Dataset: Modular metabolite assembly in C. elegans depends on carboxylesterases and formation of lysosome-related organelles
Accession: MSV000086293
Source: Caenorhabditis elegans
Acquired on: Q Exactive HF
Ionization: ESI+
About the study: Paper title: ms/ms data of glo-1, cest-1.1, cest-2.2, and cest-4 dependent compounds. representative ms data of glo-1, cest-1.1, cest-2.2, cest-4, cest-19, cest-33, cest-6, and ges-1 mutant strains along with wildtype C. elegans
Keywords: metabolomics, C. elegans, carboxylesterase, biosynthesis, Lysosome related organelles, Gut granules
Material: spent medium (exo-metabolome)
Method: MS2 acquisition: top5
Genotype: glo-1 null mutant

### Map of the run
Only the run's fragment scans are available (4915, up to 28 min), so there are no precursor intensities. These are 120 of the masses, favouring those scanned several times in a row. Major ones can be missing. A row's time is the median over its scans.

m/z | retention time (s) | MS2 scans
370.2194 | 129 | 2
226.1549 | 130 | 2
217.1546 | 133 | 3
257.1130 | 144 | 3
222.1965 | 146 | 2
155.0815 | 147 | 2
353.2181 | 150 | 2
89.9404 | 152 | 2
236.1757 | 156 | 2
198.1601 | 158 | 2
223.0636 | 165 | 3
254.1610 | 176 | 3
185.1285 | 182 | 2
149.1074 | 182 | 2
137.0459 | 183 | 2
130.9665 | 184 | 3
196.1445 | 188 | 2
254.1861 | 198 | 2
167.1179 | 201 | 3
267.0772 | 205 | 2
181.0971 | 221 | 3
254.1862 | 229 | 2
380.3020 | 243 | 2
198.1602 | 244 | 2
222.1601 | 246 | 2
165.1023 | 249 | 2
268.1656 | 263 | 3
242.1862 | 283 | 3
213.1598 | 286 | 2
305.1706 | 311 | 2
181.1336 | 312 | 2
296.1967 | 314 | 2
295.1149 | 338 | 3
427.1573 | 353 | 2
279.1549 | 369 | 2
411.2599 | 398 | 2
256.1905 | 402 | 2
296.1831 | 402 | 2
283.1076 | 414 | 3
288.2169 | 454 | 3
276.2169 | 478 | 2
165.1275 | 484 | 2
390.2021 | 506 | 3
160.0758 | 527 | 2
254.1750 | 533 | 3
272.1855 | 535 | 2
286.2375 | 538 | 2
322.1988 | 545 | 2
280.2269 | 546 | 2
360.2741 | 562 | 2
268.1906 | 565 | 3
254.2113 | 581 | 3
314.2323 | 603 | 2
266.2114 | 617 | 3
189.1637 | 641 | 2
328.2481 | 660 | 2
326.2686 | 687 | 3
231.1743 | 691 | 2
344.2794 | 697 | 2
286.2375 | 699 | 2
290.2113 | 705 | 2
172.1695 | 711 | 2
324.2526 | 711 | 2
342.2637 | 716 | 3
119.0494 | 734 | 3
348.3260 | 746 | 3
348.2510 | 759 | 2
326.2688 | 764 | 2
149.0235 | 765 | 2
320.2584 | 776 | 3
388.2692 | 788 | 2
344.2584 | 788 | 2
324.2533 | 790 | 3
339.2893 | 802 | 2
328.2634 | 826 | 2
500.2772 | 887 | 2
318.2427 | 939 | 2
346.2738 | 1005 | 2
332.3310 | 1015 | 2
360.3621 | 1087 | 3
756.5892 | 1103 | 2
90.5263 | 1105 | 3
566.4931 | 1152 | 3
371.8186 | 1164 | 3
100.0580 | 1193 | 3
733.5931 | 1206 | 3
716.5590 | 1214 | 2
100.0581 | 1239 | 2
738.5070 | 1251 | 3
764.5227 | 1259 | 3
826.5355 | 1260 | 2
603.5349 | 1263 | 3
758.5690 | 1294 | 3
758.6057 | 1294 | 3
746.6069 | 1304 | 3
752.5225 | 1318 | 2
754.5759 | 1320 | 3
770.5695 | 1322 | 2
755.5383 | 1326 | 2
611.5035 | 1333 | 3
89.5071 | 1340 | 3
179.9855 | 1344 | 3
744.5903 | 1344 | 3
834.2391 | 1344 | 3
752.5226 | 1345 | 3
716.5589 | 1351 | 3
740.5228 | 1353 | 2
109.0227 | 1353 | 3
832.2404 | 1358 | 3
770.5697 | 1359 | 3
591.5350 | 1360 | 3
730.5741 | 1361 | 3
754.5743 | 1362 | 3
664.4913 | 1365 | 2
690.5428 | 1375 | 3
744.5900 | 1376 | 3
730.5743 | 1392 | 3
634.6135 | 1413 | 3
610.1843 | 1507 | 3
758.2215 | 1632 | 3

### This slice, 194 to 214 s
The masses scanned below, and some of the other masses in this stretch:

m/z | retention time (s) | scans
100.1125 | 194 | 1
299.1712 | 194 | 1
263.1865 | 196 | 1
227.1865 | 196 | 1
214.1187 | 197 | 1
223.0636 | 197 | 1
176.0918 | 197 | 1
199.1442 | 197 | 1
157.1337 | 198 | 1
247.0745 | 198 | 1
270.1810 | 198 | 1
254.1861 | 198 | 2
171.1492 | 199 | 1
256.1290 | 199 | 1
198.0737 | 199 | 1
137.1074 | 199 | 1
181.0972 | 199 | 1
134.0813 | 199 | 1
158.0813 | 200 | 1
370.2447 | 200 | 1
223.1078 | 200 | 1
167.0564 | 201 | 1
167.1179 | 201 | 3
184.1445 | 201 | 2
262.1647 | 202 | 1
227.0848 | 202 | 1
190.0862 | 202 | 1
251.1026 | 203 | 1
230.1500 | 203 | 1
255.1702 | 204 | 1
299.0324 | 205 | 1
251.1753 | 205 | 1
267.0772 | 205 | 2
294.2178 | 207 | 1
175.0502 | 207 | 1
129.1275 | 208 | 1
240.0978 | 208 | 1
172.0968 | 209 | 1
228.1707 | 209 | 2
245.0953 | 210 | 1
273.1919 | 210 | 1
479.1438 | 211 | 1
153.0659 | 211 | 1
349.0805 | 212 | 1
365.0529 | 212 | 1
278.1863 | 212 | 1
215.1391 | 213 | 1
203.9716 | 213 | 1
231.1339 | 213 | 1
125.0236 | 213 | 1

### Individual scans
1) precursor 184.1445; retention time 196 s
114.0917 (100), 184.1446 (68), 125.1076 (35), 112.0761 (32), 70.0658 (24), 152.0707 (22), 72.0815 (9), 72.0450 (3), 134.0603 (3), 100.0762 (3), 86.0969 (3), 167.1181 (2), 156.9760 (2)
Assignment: Best ion formula, uncertain: C9H18N3O+. Another ion of the same compound would help confirm this.
Peaks: 184.1446: C9H18N3O+ (precursor); 125.1076: C7H13N2+; 114.0917: C6H12NO+; 112.0761: C6H10NO+; 72.0815: C4H10N+; 70.0658: C4H8N+

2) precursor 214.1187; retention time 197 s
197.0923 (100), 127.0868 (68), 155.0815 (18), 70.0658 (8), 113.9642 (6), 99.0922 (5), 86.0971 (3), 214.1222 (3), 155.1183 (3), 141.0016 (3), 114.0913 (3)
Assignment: C9H16N3O3+; most likely C9H15N3O3 as [M+H]+. No structure assigned.
Peaks: 197.0923: C9H13N2O3+; 155.0815: C7H11N2O2+; 127.0868: C6H11N2O+; 99.0922: C5H11N2+; 70.0658: C4H8N+
Ranked candidates for C9H15N3O3 [M+H]+: 2-[(2S,5S)-3,6-dioxo-5-propan-2-ylpiperazin-2-yl]acetamide, CC(C)C1NC(=O)C(CC(N)=O)NC1=O (in silico): 21%; something else: 79%

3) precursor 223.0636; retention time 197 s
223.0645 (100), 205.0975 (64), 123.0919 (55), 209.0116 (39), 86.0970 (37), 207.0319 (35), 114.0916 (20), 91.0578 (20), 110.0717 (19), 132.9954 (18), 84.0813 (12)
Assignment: Low-mass fragments fit 123.0919 C7H11N2+, 110.0717 C5H8N3+, 84.0813 C5H10N+. Possible markers: 110.0717 (histidine immonium), 84.0813 (lysine or pipecolate immonium).

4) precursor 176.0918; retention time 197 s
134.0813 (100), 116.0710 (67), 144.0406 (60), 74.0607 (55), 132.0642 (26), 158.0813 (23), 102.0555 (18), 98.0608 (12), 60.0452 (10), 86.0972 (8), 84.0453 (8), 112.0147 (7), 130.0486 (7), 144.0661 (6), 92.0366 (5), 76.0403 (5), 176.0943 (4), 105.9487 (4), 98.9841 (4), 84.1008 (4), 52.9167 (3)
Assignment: C7H14NO4+; most likely C7H13NO4 as [M+H]+. No structure assigned.
Peaks: 176.0943: C7H14NO4+ (precursor); 158.0813: C7H12NO3+; 144.0661: C6H10NO3+; 134.0813: C5H12NO3+; 116.0710: C5H10NO2+; 102.0555: C4H8NO2+; 98.0608: C5H8NO+; 86.0972: C5H12N+; 84.0453: C4H6NO+; 76.0403: C2H6NO2+; 74.0607: C3H8NO+; 60.0452: C2H6NO+

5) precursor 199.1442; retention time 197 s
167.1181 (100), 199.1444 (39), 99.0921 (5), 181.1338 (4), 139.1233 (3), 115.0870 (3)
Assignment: Ion formula C10H19N2O2+; adduct and structure open.
Peaks: 199.1444: C10H19N2O2+ (precursor); 167.1181: C9H15N2O+; 99.0921: C5H11N2+

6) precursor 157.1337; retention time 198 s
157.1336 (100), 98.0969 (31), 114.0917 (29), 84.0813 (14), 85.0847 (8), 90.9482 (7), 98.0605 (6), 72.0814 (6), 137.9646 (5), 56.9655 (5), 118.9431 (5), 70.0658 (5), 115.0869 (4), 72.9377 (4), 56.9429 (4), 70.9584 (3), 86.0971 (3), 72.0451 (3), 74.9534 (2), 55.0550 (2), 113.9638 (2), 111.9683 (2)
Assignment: Ion formula C8H17N2O+; adduct and structure open.
Peaks: 157.1336: C8H17N2O+ (precursor); 115.0869: C5H11N2O+; 114.0917: C6H12NO+; 98.0969: C6H12N+; 98.0605: C5H8NO+; 86.0971: C5H12N+; 84.0813: C5H10N+; 72.0814: C4H10N+; 72.0451: C3H6NO+; 70.0658: C4H8N+; 55.0550: C4H7+

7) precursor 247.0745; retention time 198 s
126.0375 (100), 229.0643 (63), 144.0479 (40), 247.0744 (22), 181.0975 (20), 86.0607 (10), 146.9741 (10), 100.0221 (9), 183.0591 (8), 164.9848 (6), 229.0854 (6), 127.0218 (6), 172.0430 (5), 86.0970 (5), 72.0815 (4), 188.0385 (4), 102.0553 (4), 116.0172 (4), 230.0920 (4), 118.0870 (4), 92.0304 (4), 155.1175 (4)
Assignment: Best ion formula, uncertain: C9H15N2O4S+.
Peaks: 247.0744: C9H15N2O4S+ (precursor); 229.0643: C9H13N2O3S+; 188.0385: C7H10NO3S+; 183.0591: C8H11N2OS+; 181.0975: C9H13N2O2+; 172.0430: C7H10NO2S+; 144.0479: C6H10NOS+; 127.0218: C6H7OS+; 126.0375: C6H8NS+; 116.0172: C4H6NOS+; 102.0553: C4H8NO2+; 100.0221: C4H6NS+; 86.0970: C5H12N+; 86.0607: C4H8NO+; 72.0815: C4H10N+

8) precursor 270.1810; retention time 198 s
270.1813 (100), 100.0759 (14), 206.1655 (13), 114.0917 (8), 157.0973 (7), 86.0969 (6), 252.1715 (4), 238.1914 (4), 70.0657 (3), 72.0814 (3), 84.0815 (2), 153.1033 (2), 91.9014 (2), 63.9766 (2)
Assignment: Best ion formula, uncertain: C13H24N3O3+.
Peaks: 270.1813: C13H24N3O3+ (precursor); 252.1715: C13H22N3O2+; 206.1655: C12H20N3+; 157.0973: C7H13N2O2+; 153.1033: C8H13N2O+; 114.0917: C6H12NO+; 100.0759: C5H10NO+; 86.0969: C5H12N+; 84.0815: C5H10N+; 72.0814: C4H10N+; 70.0657: C4H8N+

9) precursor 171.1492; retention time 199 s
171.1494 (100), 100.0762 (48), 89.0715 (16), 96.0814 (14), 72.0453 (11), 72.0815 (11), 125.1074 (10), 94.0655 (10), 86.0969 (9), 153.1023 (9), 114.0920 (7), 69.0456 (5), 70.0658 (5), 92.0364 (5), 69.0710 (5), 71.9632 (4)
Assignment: C9H19N2O+; most likely C9H18N2O as [M+H]+. No structure assigned.
Peaks: 171.1494: C9H19N2O+ (precursor); 125.1074: C7H13N2+; 114.0920: C6H12NO+; 100.0762: C5H10NO+; 96.0814: C6H10N+; 94.0655: C6H8N+; 89.0715: C3H9N2O+; 86.0969: C5H12N+; 72.0815: C4H10N+; 72.0453: C3H6NO+; 70.0658: C4H8N+; 69.0710: C5H9+; 69.0456: C3H5N2+
Ranked candidates for C9H18N2O [M+H]+: 6-amino-N-cyclopropylhexanamide, NCCCCCC(=O)NC1CC1: 16%; N-(4-aminobutyl)-3-methylbut-2-enamide, CC(C)=CC(=O)NCCCCN: 6%; something else: 78%

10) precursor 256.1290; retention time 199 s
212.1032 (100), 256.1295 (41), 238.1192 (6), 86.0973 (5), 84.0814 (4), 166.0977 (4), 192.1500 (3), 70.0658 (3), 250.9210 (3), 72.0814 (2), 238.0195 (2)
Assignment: C11H18N3O4+; most likely C11H17N3O4 as [M+H]+. No structure assigned.
Peaks: 256.1295: C11H18N3O4+ (precursor); 238.1192: C11H16N3O3+; 212.1032: C9H14N3O3+; 86.0973: C5H12N+; 84.0814: C5H10N+
Ranked candidates for C11H17N3O4 [M+H]+: Cn1ncc(N2CCOCC2)c(OCCO)c1=O (in silico): 12%; HC Blue No.1, CNc1ccc(N(CCO)CCO)cc1[N+](=O)[O-]: 8%; something else: 80%

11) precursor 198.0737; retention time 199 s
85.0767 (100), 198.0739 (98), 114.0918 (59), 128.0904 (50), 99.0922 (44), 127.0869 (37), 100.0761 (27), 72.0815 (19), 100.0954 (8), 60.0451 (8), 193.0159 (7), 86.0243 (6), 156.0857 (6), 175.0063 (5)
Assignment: Elutes with scan 4, and the two masses fit one molecule, C7H13NO4, as [M+H]+ there and [M+Na]+ here. So this ion is probably C7H13NNaO4+.

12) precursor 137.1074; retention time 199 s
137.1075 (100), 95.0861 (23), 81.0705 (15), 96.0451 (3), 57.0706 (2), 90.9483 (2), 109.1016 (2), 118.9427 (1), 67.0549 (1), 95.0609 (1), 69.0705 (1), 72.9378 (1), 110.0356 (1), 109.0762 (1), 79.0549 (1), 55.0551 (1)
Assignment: Ion formula C8H13N2+; adduct and structure open.
Peaks: 137.1075: C8H13N2+ (precursor); 95.0861: C7H11+; 95.0609: C5H7N2+; 81.0705: C6H9+; 69.0705: C5H9+; 67.0549: C5H7+; 57.0706: C4H9+

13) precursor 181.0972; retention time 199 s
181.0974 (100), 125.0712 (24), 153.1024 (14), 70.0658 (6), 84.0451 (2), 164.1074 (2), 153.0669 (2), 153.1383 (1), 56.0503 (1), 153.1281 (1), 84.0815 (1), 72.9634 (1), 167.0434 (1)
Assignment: Ion formula C9H13N2O2+; adduct and structure open.
Peaks: 181.0974: C9H13N2O2+ (precursor); 153.1024: C8H13N2O+; 153.0669: C7H9N2O2+; 125.0712: C6H9N2O+; 84.0451: C4H6NO+; 70.0658: C4H8N+

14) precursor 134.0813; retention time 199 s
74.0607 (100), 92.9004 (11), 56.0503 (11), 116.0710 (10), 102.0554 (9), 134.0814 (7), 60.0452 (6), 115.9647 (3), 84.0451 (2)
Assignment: C5H12NO3+; most likely C5H11NO3 as [M+H]+. No structure assigned.
Peaks: 134.0814: C5H12NO3+ (precursor); 116.0710: C5H10NO2+; 102.0554: C4H8NO2+; 74.0607: C3H8NO+; 60.0452: C2H6NO+; 56.0503: C3H6N+
Ranked candidates for C5H11NO3 [M+H]+: methyl (2S)-2-amino-4-hydroxybutanoate, COC(=O)C(N)CCO (in silico): 13%; methyl (2S,3S)-2-amino-3-hydroxybutanoate, COC(=O)C(N)C(C)O: 5%; something else: 82%

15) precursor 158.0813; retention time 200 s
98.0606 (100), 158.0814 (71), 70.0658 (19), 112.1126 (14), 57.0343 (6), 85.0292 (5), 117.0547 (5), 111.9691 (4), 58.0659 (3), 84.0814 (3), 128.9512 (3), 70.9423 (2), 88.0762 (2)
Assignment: Elutes with scan 4, and together they fit one molecule, C7H13NO4, as [M+H]+ there and [M+H-H2O]+ here. So this ion is probably C7H12NO3+.
Peaks: 158.0814: C7H12NO3+ (precursor); 117.0547: C5H9O3+; 98.0606: C5H8NO+; 85.0292: C4H5O2+; 70.0658: C4H8N+; 57.0343: C3H5O+
Ranked candidates for C7H11NO3 [M+H]+: COC(=O)C1CCC(=O)N1C: 11%; something else: 89%

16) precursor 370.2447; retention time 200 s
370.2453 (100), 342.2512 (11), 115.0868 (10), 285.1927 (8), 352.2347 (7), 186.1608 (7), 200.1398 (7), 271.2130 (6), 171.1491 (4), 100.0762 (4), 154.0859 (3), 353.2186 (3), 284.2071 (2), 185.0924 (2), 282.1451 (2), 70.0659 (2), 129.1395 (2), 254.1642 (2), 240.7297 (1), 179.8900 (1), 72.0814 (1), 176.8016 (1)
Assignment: C17H32N5O4+; most likely C17H31N5O4 as [M+H]+. No structure assigned.
Peaks: 370.2453: C17H32N5O4+ (precursor); 342.2512: C16H32N5O3+; 285.1927: C13H25N4O3+; 282.1451: C13H20N3O4+; 254.1642: C13H22N2O3+•; 200.1398: C9H18N3O2+; 186.1608: C9H20N3O+; 185.0924: C8H13N2O3+; 171.1491: C9H19N2O+; 129.1395: C7H17N2+; 115.0868: C5H11N2O+; 100.0762: C5H10NO+; 72.0814: C4H10N+; 70.0659: C4H8N+

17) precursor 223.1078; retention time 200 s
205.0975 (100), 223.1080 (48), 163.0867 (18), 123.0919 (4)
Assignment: C11H15N2O3+; most likely C11H14N2O3 as [M+H]+. No structure assigned.
Peaks: 223.1080: C11H15N2O3+ (precursor); 205.0975: C11H13N2O2+; 163.0867: C9H11N2O+

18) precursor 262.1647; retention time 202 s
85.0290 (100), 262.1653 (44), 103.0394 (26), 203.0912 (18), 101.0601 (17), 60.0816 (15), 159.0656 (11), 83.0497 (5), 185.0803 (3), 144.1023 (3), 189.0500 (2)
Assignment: Level 3: CAR 5:0;O | C12H23NO5 | [M+H]+.
Peaks: 262.1653: C12H24NO5+ (precursor); 159.0656: C7H11O4+; 103.0394: C4H7O3+; 101.0601: C5H9O2+; 85.0290: C4H5O2+; 83.0497: C5H7O+; 60.0816: C3H10N+

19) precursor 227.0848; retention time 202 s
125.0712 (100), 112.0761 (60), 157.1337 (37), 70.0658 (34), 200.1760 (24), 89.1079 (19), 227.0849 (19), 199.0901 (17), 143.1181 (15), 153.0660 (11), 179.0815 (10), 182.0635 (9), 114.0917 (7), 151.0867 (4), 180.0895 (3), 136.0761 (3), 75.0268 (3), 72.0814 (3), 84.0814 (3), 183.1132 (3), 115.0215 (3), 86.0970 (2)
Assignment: Best ion formula, uncertain: C10H15N2O2S+.
Peaks: 227.0849: C10H15N2O2S+ (precursor); 199.0901: C9H15N2OS+; 182.0635: C9H12NOS+; 179.0815: C9H11N2O2+; 153.0660: C7H9N2O2+; 125.0712: C6H9N2O+; 114.0917: C6H12NO+; 112.0761: C6H10NO+; 70.0658: C4H8N+

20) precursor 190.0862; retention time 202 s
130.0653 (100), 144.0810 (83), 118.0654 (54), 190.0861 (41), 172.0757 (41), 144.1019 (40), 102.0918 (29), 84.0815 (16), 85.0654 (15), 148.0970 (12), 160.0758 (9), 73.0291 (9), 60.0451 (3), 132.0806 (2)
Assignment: C11H12NO2+; most likely C11H11NO2 as [M+H]+. No structure assigned.
Peaks: 190.0861: C11H12NO2+ (precursor); 172.0757: C11H10NO+; 160.0758: C10H10NO+; 144.0810: C10H10N+; 130.0653: C9H8N+; 118.0654: C8H8N+; 85.0654: C5H9O+; 73.0291: C3H5O2+
Ranked candidates for C11H11NO2 [M+H]+: 2-hydroxy-3-(1H-indol-3-yl)propanal, O=CC(O)Cc1c[nH]c2ccccc12: 12%; 2-hydroxy-3-(1H-indol-2-yl)propanal, O=CC(O)Cc1cc2ccccc2[nH]1: 5%; something else: 83%

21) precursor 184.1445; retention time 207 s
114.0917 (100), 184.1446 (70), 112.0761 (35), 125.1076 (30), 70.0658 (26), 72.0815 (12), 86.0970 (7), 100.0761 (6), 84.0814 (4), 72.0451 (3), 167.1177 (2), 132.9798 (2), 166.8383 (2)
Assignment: Best ion formula, uncertain: C9H18N3O+. Another ion of the same compound would help confirm this.
Peaks: 184.1446: C9H18N3O+ (precursor); 125.1076: C7H13N2+; 114.0917: C6H12NO+; 112.0761: C6H10NO+; 100.0761: C5H10NO+; 86.0970: C5H12N+; 72.0815: C4H10N+; 70.0658: C4H8N+

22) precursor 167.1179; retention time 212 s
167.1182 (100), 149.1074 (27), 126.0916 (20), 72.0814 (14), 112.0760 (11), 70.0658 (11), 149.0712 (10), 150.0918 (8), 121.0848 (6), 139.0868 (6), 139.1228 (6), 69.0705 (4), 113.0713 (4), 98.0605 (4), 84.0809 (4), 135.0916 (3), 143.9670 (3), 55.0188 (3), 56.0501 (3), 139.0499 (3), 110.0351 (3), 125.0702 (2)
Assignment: Ion formula C9H15N2O+; adduct and structure open.
Peaks: 167.1182: C9H15N2O+ (precursor); 150.0918: C9H12NO+; 149.1074: C9H13N2+; 139.1228: C8H15N2+; 139.0868: C7H11N2O+; 135.0916: C8H11N2+; 126.0916: C7H12NO+; 113.0713: C5H9N2O+; 112.0760: C6H10NO+; 98.0605: C5H8NO+; 84.0809: C5H10N+; 72.0814: C4H10N+; 70.0658: C4H8N+; 69.0705: C5H9+; 56.0501: C3H6N+; 55.0188: C3H3O+

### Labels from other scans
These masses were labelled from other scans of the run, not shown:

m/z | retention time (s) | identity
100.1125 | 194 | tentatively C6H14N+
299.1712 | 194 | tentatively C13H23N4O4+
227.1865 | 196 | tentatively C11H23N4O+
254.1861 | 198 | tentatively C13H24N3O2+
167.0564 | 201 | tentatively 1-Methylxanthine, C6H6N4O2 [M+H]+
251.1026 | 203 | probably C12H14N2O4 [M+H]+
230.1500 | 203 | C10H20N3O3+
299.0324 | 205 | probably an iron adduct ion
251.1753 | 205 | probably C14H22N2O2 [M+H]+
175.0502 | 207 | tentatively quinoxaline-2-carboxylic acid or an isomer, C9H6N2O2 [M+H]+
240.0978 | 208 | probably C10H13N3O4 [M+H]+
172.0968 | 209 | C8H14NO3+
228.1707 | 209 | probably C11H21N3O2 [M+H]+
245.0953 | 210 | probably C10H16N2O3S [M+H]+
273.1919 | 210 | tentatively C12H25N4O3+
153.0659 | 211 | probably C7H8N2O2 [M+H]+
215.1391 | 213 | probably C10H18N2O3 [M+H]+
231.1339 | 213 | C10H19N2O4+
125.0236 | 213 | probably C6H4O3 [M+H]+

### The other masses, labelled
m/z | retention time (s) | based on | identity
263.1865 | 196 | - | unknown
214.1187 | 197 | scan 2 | probably C9H15N3O3 [M+H]+
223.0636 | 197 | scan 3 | unknown
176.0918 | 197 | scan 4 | probably C7H13NO4 [M+H]+
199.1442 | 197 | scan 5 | C10H19N2O2+
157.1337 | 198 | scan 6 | C8H17N2O+
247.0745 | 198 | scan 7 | tentatively C9H15N2O4S+
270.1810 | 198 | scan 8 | tentatively C13H24N3O3+
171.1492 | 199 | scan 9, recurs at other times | probably C9H18N2O [M+H]+ (perhaps background, or a peak's tail)
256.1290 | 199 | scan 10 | probably C11H17N3O4 [M+H]+
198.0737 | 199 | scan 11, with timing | probably [M+Na]+ of the molecule that gives 176.0918 (C7H13NO4)
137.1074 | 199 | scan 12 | C8H13N2+
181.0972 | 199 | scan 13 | C9H13N2O2+
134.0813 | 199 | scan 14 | probably C5H11NO3 [M+H]+
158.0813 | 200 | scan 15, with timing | probably [M+H-H2O]+ of the molecule that gives 176.0918 (C7H13NO4)
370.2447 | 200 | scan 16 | probably C17H31N5O4 [M+H]+
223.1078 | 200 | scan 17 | probably C11H14N2O3 [M+H]+
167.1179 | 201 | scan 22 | C9H15N2O+
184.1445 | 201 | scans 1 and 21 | tentatively C9H18N3O+
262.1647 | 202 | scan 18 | CAR 5:0;O, C12H23NO5 [M+H]+
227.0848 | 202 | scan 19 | tentatively C10H15N2O2S+
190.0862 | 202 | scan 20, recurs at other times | probably C11H11NO2 [M+H]+ (perhaps background, or a peak's tail)
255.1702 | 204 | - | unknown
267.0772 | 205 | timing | probably [M+Na]+ of the molecule that gives 245.0953 (C10H16N2O3S)
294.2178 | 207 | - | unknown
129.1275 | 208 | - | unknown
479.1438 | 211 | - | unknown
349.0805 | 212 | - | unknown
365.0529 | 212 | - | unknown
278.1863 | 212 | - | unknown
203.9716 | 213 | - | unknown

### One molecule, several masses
- At 197 s, 3 masses probably come from one molecule, C7H13NO4: 176.0918 [M+H]+, 198.0737 [M+Na]+ and 158.0813 [M+H-H2O]+.
- At 210 s, 2 masses probably come from one molecule, C10H16N2O3S: 245.0953 [M+H]+ and 267.0772 [M+Na]+.